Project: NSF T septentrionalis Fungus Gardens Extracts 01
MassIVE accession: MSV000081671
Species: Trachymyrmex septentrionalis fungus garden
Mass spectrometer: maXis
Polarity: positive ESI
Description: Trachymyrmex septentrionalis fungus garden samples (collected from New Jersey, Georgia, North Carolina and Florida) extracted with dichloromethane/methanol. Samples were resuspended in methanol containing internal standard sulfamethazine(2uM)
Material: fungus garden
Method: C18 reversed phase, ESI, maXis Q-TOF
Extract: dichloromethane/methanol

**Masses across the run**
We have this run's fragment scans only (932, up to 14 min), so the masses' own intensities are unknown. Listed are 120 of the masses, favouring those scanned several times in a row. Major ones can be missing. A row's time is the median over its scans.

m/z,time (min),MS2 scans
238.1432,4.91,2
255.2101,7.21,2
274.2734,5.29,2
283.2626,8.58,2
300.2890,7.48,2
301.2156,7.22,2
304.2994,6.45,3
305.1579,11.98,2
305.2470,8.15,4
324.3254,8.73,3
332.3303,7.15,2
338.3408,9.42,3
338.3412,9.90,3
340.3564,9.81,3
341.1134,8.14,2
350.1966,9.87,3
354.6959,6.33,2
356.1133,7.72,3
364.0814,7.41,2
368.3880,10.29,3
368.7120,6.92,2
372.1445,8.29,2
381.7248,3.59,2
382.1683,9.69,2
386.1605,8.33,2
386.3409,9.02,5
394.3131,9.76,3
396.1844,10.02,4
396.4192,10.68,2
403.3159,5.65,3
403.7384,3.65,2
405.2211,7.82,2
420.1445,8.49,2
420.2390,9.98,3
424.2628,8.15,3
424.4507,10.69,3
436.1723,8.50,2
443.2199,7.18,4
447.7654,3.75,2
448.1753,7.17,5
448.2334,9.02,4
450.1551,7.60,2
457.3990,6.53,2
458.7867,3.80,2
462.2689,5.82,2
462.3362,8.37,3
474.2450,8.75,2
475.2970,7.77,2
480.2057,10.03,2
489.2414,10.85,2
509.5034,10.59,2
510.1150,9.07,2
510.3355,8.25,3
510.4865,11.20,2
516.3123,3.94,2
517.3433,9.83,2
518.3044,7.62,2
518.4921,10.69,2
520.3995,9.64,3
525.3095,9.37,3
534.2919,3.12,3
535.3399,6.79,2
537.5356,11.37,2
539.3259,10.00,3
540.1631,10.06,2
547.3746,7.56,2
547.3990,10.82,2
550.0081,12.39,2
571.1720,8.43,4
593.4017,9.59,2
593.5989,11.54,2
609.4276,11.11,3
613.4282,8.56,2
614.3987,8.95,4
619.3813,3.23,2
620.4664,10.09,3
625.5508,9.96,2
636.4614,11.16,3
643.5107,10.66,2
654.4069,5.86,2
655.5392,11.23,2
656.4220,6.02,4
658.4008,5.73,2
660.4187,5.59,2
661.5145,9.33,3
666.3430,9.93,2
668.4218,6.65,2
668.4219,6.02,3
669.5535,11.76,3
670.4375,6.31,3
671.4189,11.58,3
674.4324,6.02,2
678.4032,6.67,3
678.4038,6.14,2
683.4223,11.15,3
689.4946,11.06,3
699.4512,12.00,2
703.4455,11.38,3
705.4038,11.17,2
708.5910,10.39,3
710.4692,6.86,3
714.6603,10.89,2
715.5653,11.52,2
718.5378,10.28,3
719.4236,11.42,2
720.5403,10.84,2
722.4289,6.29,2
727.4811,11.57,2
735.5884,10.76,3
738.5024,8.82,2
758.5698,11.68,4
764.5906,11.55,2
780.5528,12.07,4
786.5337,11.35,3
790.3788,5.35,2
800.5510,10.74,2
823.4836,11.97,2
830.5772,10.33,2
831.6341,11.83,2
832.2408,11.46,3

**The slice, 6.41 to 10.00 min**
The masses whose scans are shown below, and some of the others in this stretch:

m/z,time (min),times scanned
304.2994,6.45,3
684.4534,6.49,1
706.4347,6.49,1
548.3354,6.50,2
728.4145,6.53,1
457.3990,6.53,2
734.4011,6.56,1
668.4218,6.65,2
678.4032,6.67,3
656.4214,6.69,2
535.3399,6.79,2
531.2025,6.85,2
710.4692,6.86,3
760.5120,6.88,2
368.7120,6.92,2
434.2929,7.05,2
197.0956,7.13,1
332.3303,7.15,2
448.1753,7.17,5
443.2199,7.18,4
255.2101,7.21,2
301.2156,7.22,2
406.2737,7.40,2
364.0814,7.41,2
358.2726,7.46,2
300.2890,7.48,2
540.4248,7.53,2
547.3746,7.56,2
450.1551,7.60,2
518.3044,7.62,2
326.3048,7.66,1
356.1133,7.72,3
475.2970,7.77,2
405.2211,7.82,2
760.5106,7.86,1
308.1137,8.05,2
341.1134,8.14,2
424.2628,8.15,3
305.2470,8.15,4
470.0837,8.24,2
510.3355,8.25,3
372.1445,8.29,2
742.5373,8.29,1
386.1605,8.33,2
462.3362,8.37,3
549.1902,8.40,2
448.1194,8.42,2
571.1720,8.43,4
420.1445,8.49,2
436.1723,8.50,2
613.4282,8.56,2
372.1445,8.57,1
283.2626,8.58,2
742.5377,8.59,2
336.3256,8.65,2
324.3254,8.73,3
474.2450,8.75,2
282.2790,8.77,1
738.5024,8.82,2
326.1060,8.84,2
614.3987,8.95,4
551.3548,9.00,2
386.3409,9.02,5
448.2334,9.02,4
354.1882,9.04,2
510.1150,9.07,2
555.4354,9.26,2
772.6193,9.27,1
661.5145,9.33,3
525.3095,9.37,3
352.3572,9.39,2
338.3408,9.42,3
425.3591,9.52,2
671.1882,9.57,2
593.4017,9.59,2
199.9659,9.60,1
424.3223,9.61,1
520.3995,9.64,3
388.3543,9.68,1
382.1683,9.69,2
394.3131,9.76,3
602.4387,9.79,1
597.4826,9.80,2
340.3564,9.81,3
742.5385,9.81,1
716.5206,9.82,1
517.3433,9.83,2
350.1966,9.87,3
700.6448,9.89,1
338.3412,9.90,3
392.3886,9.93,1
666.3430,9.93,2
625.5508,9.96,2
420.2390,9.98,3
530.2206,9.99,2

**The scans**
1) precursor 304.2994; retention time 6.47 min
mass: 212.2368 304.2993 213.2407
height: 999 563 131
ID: [M]+ of C21H38N: Benzododecinium, CCCCCCCCCCCC[N+](C)(C)Cc1ccccc1, or an isomer much like it.
Assigned peaks: 212.2368: C14H30N+ | 304.2993: C21H38N+ (precursor)

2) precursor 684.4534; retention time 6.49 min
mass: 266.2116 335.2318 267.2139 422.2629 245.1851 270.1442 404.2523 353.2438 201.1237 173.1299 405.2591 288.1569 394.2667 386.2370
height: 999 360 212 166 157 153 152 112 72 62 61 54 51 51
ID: Ion C34H62N5O9+, likely [M+H]+ of C34H61N5O9; structure open. Likely class: Peptidomimetics.
Ranked candidates for C34H61N5O9 [M+H]+: Stephensiolide K, CCCCCCCCCCCC(=O)NC1C(=O)NC(CO)C(=O)NC(CO)C(=O)NC(C(C)CC)C(=O)NC(C(C)CC)C(=O)OC1C 0.10 | other 0.90
Assigned peaks: 201.1237: C9H17N2O3+ | 245.1851: C12H25N2O3+ | 266.2116: C16H28NO2+ | 270.1442: C12H20N3O4+ | 335.2318: C19H31N2O3+ | 353.2438: C19H33N2O4+ | 386.2370: C16H36NO9+ | 394.2667: C16H36N5O6+ | 404.2523: C22H34N3O4+ | 405.2591: C19H37N2O7+ | 422.2629: C22H36N3O5+

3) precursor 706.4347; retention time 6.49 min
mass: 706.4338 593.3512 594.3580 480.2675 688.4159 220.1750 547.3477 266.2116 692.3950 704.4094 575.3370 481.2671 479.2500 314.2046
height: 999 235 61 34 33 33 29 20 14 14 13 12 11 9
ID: Appears at about the same time as scan 2, and together they fit one molecule, C34H61N5O9, as [M+H]+ there and [M+Na]+ here. The ion is then C34H61N5NaO9+.
Assigned peaks: 266.2116: C16H28NO2+ | 479.2500: C23H35N4O7+ | 594.3580: C30H53NNaO9+ | 706.4338: C34H61N5NaO9+ (precursor)

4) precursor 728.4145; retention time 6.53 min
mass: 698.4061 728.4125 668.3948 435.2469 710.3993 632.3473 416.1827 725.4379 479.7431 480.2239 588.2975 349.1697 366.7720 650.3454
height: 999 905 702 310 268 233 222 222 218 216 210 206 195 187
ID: Comes out with scan 2, and the two masses fit one molecule, C34H61N5O9, as [M+H]+ there and [M+2Na-H]+ here. Without that clue: Losses from the precursor: CH2O to 698.4061, C2H4O2 to 668.3948.

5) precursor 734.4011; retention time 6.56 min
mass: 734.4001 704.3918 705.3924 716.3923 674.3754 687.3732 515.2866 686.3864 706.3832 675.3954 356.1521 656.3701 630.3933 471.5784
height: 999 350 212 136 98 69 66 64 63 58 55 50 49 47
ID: Formula C39H52FN7O6 ([M+H]+), rings plus double bonds: 17. No structure assigned.
Assigned peaks: 356.1521: C18H19FN5O2+ | 674.3754: C37H50N6O6+• | 675.3954: C38H53N5O6+• | 687.3732: C37H49N7O6+• | 704.3918: C38H51FN7O5+ | 706.3832: C38H51FN6O6+• | 716.3923: C39H51FN7O5+ | 734.4001: C39H53FN7O6+ (precursor)

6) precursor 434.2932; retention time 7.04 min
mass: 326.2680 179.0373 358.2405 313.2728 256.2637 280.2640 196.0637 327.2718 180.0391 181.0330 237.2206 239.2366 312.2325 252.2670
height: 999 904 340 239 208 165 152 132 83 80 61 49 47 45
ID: Ion C22H44NO5S+, likely [M+H]+ of C22H43NO5S; structure open.
Assigned peaks: 179.0373: C6H11O4S+ | 196.0637: C6H14NO4S+ | 237.2206: C16H29O+ | 239.2366: C16H31O+ | 256.2637: C16H34NO+ | 280.2640: C18H34NO+ | 312.2325: C21H30NO+ | 313.2728: C19H37O3+ | 326.2680: C19H36NO3+ | 358.2405: C19H36NO3S+

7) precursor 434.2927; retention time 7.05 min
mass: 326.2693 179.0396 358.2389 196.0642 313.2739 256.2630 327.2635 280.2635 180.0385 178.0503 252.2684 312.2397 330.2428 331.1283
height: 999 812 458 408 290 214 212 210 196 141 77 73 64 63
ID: Ion C22H44NO5S+, likely [M+H]+ of C22H43NO5S; structure open.
Assigned peaks: 179.0396: C9H9NOS+• | 196.0642: C6H14NO4S+ | 252.2684: C17H34N+ | 256.2630: C16H34NO+ | 280.2635: C18H34NO+ | 313.2739: C19H37O3+ | 326.2693: C19H36NO3+ | 330.2428: C21H32NO2+

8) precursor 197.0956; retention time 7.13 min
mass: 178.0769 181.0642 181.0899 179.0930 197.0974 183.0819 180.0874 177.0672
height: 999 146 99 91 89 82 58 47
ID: Tentative formulas, best first: C14H13O+, score 0.95. If right, neutral C14H12O, [M+H]+.

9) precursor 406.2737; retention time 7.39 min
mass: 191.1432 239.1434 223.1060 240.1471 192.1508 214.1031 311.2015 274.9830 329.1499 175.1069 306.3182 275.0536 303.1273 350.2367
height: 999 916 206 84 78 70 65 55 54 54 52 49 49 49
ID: Ion C27H36NO2+, likely [M+NH4]+ of C27H32O2; structure open.
Assigned peaks: 191.1432: C13H19O+ | 239.1434: C17H19O+ | 311.2015: C21H27O2+

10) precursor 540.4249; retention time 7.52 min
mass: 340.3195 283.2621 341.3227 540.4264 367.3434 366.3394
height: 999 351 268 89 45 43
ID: Composition C31H58NO6+; not identified further.
Assigned peaks: 283.2621: C18H35O2+ | 340.3195: C21H42NO2+ | 540.4264: C31H58NO6+ (precursor)

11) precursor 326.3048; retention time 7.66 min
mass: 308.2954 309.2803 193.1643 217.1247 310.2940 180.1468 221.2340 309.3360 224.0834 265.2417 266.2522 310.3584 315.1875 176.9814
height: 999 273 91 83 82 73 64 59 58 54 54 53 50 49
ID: Composition C20H40NO2+; not identified further.
Assigned peaks: 308.2954: C20H38NO+

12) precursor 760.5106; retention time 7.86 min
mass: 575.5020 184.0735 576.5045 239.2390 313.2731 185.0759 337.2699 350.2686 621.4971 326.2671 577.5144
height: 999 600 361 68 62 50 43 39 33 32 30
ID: Level 3: PS 34:2 | C40H74NO10P | [M+H]+.
Assigned peaks: 313.2731: C19H37O3+ | 575.5020: C37H67O4+

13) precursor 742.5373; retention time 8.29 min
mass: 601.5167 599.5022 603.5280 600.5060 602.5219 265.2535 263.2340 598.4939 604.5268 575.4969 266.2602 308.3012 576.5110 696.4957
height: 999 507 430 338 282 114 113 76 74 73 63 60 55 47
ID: PE 36:3, C41H76NO8P, [M+H]+; phosphatidylethanolamine by its class-specific fragments.
Assigned peaks: 265.2535: C18H33O+ | 598.4939: C35H69NO4P+ | 599.5022: C39H67O4+ | 601.5167: C39H69O4+ | 696.4957: C39H71NO7P+

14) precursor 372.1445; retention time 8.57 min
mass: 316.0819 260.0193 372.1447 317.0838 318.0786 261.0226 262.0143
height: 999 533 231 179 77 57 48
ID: Ion C21H26NOS2+, likely [M+H]+ of C21H25NOS2; structure open. Likely class: Benzothiazoles.
Ranked candidates for C21H25NOS2 [M+H]+: CC(C)(C)c1cc(Sc2nc3ccccc3s2)cc(C(C)(C)C)c1O (in silico) 0.19 | CC(C)(C)c1cc(Sc2nc3ccccc3s2)c(O)c(C(C)(C)C)c1 (in silico) 0.04 | other 0.77
Assigned peaks: 260.0193: C13H10NOS2+ | 316.0819: C17H18NOS2+ | 372.1447: C21H26NOS2+ (precursor)

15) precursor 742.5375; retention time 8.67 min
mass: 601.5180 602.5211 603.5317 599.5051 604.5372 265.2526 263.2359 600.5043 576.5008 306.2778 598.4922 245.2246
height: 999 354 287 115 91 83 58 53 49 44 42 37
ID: PE 36:3, C41H76NO8P, [M+H]+; phosphatidylethanolamine by its class-specific fragments.
Assigned peaks: 263.2359: C18H31O+ | 265.2526: C18H33O+ | 306.2778: C20H36NO+ | 576.5008: C36H66NO4+ | 599.5051: C39H67O4+ | 601.5180: C39H69O4+ | 603.5317: C39H71O4+

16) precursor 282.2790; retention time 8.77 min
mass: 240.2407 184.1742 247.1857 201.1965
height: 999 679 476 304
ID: Ion formula probably C18H36NO+. Much of the strong signal is not assigned to this ion.

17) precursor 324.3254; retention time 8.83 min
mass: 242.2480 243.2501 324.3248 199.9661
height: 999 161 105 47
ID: Ion C21H42NO+, likely [M+H]+ of C21H41NO; structure open.
Ranked candidates for C21H41NO [M+H]+: CCCCCCCCCCCCCCC(=O)NC1CCCCC1 (in silico) 0.10 | other 0.90
Assigned peaks: 242.2480: C15H32NO+ | 324.3248: C21H42NO+ (precursor)

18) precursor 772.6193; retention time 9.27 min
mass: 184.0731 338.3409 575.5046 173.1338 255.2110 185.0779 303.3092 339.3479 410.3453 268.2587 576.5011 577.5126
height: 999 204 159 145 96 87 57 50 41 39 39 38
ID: ether phosphatidylcholine; PC O-36:2; C44H86NO7P; [M+H]+.
Assigned peaks: 184.0731: C5H15NO4P+ | 255.2110: C19H27+ | 338.3409: C22H44NO+ | 575.5046: C37H67O4+

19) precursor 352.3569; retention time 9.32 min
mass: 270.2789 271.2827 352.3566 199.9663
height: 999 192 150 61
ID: Ion C23H46NO+, likely [M+H]+ of C23H45NO; structure open.
Ranked candidates for C23H45NO [M+H]+: N-cyclohexylheptadecanamide, CCCCCCCCCCCCCCCCC(=O)NC1CCCCC1 0.25 | CCCCCCCCCCCCCCCC(=O)N(C)C1CCCCC1 (in silico) 0.04 | other 0.71
Assigned peaks: 270.2789: C17H36NO+ | 352.3566: C23H46NO+ (precursor)

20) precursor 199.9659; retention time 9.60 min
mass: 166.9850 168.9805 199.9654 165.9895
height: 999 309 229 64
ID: Likely inorganic or metal-containing ion.

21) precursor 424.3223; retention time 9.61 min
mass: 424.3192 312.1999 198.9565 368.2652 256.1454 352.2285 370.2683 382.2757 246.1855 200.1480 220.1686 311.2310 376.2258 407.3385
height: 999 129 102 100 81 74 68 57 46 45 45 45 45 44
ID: Ion formula probably C28H42NO2+. This scan alone may not settle the call.

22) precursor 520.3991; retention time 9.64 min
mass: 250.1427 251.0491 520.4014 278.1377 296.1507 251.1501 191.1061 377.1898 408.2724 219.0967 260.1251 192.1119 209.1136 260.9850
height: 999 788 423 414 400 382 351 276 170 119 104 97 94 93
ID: Ion formula probably C31H54NO5+.

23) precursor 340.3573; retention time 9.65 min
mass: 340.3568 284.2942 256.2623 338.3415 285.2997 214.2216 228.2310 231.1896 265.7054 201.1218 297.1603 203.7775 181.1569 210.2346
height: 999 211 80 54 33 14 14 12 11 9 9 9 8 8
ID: Ion C22H46NO+, likely [M+H]+ of C22H45NO; structure open.
Assigned peaks: 228.2310: C14H30NO+ | 256.2623: C16H34NO+ | 284.2942: C18H38NO+ | 340.3568: C22H46NO+ (precursor)

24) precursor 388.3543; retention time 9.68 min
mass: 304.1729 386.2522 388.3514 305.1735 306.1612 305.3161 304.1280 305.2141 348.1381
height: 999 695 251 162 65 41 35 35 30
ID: Composition C24H47NNaO+; not identified further. Another ion of the same compound would help confirm this. Much of the strong signal is not assigned to this ion.

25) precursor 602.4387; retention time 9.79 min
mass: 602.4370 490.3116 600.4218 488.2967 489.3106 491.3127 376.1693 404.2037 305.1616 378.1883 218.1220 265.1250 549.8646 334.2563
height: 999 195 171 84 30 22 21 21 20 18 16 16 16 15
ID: Ion formula probably C34H61NNaO6+.
Assigned peaks: 305.1616: C17H23NO4+• | 378.1883: C18H29NNaO6+ | 404.2037: C20H31NNaO6+ | 488.2967: C26H43NNaO6+ | 490.3116: C26H45NNaO6+ | 602.4370: C34H61NNaO6+ (precursor)

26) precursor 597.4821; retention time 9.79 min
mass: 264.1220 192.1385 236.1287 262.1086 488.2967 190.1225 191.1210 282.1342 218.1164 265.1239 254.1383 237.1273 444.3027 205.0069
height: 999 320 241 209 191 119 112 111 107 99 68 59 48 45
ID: Ion formula probably C34H65N2O6+. Another ion of the same compound would help confirm this.
Assigned peaks: 190.1225: C12H16NO+ | 192.1385: C12H18NO+ | 218.1164: C13H16NO2+ | 236.1287: C13H18NO3+ | 237.1273: C17H17O+ | 254.1383: C13H20NO4+ | 264.1220: C14H18NO4+ | 282.1342: C14H20NO5+

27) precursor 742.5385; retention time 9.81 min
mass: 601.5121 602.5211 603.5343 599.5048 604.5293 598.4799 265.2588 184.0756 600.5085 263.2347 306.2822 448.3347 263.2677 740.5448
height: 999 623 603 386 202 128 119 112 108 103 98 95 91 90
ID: Composition C41H77NO8P+; not identified further.
Assigned peaks: 184.0756: C12H10NO+ | 599.5048: C39H67O4+ | 603.5343: C39H71O4+ | 604.5293: C38H70NO4+

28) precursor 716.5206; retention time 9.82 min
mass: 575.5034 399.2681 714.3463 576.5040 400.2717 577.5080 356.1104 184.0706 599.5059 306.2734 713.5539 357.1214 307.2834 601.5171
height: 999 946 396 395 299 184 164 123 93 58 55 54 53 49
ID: Composition C39H75NO8P+; not identified further.

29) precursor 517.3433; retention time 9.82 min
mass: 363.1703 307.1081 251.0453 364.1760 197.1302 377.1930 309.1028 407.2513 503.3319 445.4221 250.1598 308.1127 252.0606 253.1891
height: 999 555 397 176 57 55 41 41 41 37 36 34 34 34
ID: Ion C31H50O4P+, likely [M+H]+ of C31H49O4P; structure open. Likely class: Organic phosphoric acids and derivatives.
Ranked candidates for C31H49O4P [M+H]+: CC(C)OP(=O)(Oc1ccc(C(C)(C)C)cc1C(C)(C)C)Oc1ccc(C(C)(C)C)cc1C(C)(C)C (in silico) 0.14 | CCCOP(=O)(Oc1ccc(C(C)(C)C)cc1C(C)(C)C)Oc1ccc(C(C)(C)C)cc1C(C)(C)C (in silico) 0.06 | other 0.80
Assigned peaks: 197.1302: C8H22O3P+ | 307.1081: C16H20O4P+ | 363.1703: C20H28O4P+

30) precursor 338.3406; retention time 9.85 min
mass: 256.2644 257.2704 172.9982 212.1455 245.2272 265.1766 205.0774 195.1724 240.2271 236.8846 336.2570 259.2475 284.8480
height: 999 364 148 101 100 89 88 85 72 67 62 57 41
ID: Ion C22H44NO+, likely [M+H]+ of C22H43NO; structure open. This scan alone may not settle the call.
Ranked candidates for C22H43NO [M+H]+: N-cyclohexylhexadecanamide, CCCCCCCCCCCCCCCC(=O)NC1CCCCC1 0.31 | other 0.69
Assigned peaks: 256.2644: C16H34NO+

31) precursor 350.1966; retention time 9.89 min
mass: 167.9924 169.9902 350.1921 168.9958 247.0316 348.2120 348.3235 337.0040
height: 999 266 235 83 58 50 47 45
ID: Ion formula probably C20H32NS2+. This scan alone may not settle the call.

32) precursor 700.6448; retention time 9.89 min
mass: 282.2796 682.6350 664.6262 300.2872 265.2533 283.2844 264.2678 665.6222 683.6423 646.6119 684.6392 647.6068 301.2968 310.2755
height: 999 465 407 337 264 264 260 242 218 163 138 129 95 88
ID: Ion C42H86NO6+, likely [M+H]+ of C42H85NO6; structure open.
Assigned peaks: 264.2678: C18H34N+ | 265.2533: C18H33O+ | 282.2796: C18H36NO+ | 646.6119: C42H80NO3+ | 664.6262: C42H82NO4+ | 682.6350: C42H84NO5+

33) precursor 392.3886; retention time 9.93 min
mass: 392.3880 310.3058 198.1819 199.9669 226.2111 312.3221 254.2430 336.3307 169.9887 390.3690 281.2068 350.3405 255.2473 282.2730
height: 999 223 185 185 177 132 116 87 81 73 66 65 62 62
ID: Ion formula probably C26H50NO+. This scan alone may not settle the call. Much of the strong signal is not assigned to this ion.

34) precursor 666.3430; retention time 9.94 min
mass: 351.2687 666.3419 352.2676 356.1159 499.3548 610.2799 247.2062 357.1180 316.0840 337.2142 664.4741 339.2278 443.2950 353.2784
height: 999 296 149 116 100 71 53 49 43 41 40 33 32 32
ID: Tentative formulas, best first: C29H52N3O14+, score 0.13.

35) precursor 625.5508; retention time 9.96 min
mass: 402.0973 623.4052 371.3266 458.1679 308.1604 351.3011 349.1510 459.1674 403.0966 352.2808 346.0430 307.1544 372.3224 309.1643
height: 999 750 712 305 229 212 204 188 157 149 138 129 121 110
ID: Ion formula probably C37H73N2O5+. Much of the strong signal is not assigned to this ion.

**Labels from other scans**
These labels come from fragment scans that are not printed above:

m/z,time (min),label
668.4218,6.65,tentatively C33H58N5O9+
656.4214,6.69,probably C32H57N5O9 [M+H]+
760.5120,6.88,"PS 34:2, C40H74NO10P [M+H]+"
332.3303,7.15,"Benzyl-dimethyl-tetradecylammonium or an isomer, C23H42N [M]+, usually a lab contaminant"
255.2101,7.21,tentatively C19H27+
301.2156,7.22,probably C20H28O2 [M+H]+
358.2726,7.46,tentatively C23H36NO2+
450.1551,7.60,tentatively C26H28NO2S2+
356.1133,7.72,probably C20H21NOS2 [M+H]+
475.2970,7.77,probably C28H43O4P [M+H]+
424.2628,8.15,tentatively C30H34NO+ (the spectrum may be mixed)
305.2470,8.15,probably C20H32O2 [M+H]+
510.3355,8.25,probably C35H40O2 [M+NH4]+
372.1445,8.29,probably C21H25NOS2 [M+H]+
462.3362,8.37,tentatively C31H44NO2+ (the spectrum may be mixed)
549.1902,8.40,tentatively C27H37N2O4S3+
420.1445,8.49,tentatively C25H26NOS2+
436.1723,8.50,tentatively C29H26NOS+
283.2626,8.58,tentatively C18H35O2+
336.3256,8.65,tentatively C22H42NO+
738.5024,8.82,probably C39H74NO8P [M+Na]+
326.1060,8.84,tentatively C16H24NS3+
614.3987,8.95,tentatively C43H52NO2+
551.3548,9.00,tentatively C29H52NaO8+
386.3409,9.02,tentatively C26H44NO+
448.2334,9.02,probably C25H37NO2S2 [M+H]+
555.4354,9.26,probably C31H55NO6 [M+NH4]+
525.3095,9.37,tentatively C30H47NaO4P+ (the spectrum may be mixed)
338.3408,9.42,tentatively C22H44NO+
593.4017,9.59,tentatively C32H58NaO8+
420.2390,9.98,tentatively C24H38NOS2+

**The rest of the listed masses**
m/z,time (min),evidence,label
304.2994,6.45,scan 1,"Benzododecinium or an isomer, C21H38N [M]+, usually a lab contaminant"
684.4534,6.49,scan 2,probably C34H61N5O9 [M+H]+
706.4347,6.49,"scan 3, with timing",probably [M+Na]+ of the molecule that gives 684.4534 (C34H61N5O9)
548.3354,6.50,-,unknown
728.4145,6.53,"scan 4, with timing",probably [M+2Na-H]+ of the molecule that gives 684.4534 (C34H61N5O9)
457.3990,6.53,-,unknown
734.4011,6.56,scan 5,probably C39H52FN7O6 [M+H]+
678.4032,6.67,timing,probably [M+Na]+ of the molecule that gives 656.4214 (C32H57N5O9)
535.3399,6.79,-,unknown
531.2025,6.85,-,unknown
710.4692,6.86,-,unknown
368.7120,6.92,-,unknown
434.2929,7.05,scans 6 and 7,probably C22H43NO5S [M+H]+
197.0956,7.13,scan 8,unknown
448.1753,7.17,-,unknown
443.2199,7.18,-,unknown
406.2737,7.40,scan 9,probably C27H32O2 [M+NH4]+
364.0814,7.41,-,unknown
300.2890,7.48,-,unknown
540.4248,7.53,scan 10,C31H58NO6+
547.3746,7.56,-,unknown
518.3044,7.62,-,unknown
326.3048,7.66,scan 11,C20H40NO2+
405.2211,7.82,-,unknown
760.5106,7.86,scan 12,"PS 34:2, C40H74NO10P [M+H]+"
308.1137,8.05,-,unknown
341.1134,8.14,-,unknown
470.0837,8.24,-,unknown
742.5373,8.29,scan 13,"PE 36:3, C41H76NO8P [M+H]+"
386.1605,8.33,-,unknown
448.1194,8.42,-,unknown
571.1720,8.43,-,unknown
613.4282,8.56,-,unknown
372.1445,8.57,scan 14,probably C21H25NOS2 [M+H]+
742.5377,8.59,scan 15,"PE 36:3, C41H76NO8P [M+H]+"
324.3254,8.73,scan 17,probably C21H41NO [M+H]+
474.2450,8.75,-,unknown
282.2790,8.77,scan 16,tentatively C18H36NO+ (the spectrum may be mixed)
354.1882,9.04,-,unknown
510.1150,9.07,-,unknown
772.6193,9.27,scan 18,"PC O-36:2, C44H86NO7P [M+H]+"
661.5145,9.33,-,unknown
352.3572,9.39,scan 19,probably C23H45NO [M+H]+
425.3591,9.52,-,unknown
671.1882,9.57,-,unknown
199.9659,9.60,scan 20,probably an inorganic or metal-containing ion
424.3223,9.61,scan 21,tentatively C28H42NO2+
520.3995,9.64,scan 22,tentatively C31H54NO5+
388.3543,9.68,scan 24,probably C24H47NNaO+ (the spectrum may be mixed)
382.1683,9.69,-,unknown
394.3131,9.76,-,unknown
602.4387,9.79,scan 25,tentatively C34H61NNaO6+
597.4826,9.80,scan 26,tentatively C34H65N2O6+
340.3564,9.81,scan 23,probably C22H45NO [M+H]+
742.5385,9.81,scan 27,C41H77NO8P+
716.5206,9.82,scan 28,probably C39H75NO8P+
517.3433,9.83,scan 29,probably C31H49O4P [M+H]+
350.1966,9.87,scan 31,tentatively C20H32NS2+
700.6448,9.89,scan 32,probably C42H85NO6 [M+H]+
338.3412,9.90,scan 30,probably C22H43NO [M+H]+
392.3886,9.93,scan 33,tentatively C26H50NO+ (the spectrum may be mixed)
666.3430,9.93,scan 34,unknown
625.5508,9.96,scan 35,tentatively C37H73N2O5+ (the spectrum may be mixed)
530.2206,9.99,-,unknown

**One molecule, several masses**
- At 6.49 min, 3 masses probably come from one molecule, C34H61N5O9: 684.4534 [M+H]+, 706.4347 [M+Na]+ and 728.4145 [M+2Na-H]+.
- At 6.69 min, 2 masses probably come from one molecule, C32H57N5O9: 656.4214 [M+H]+ and 678.4032 [M+Na]+.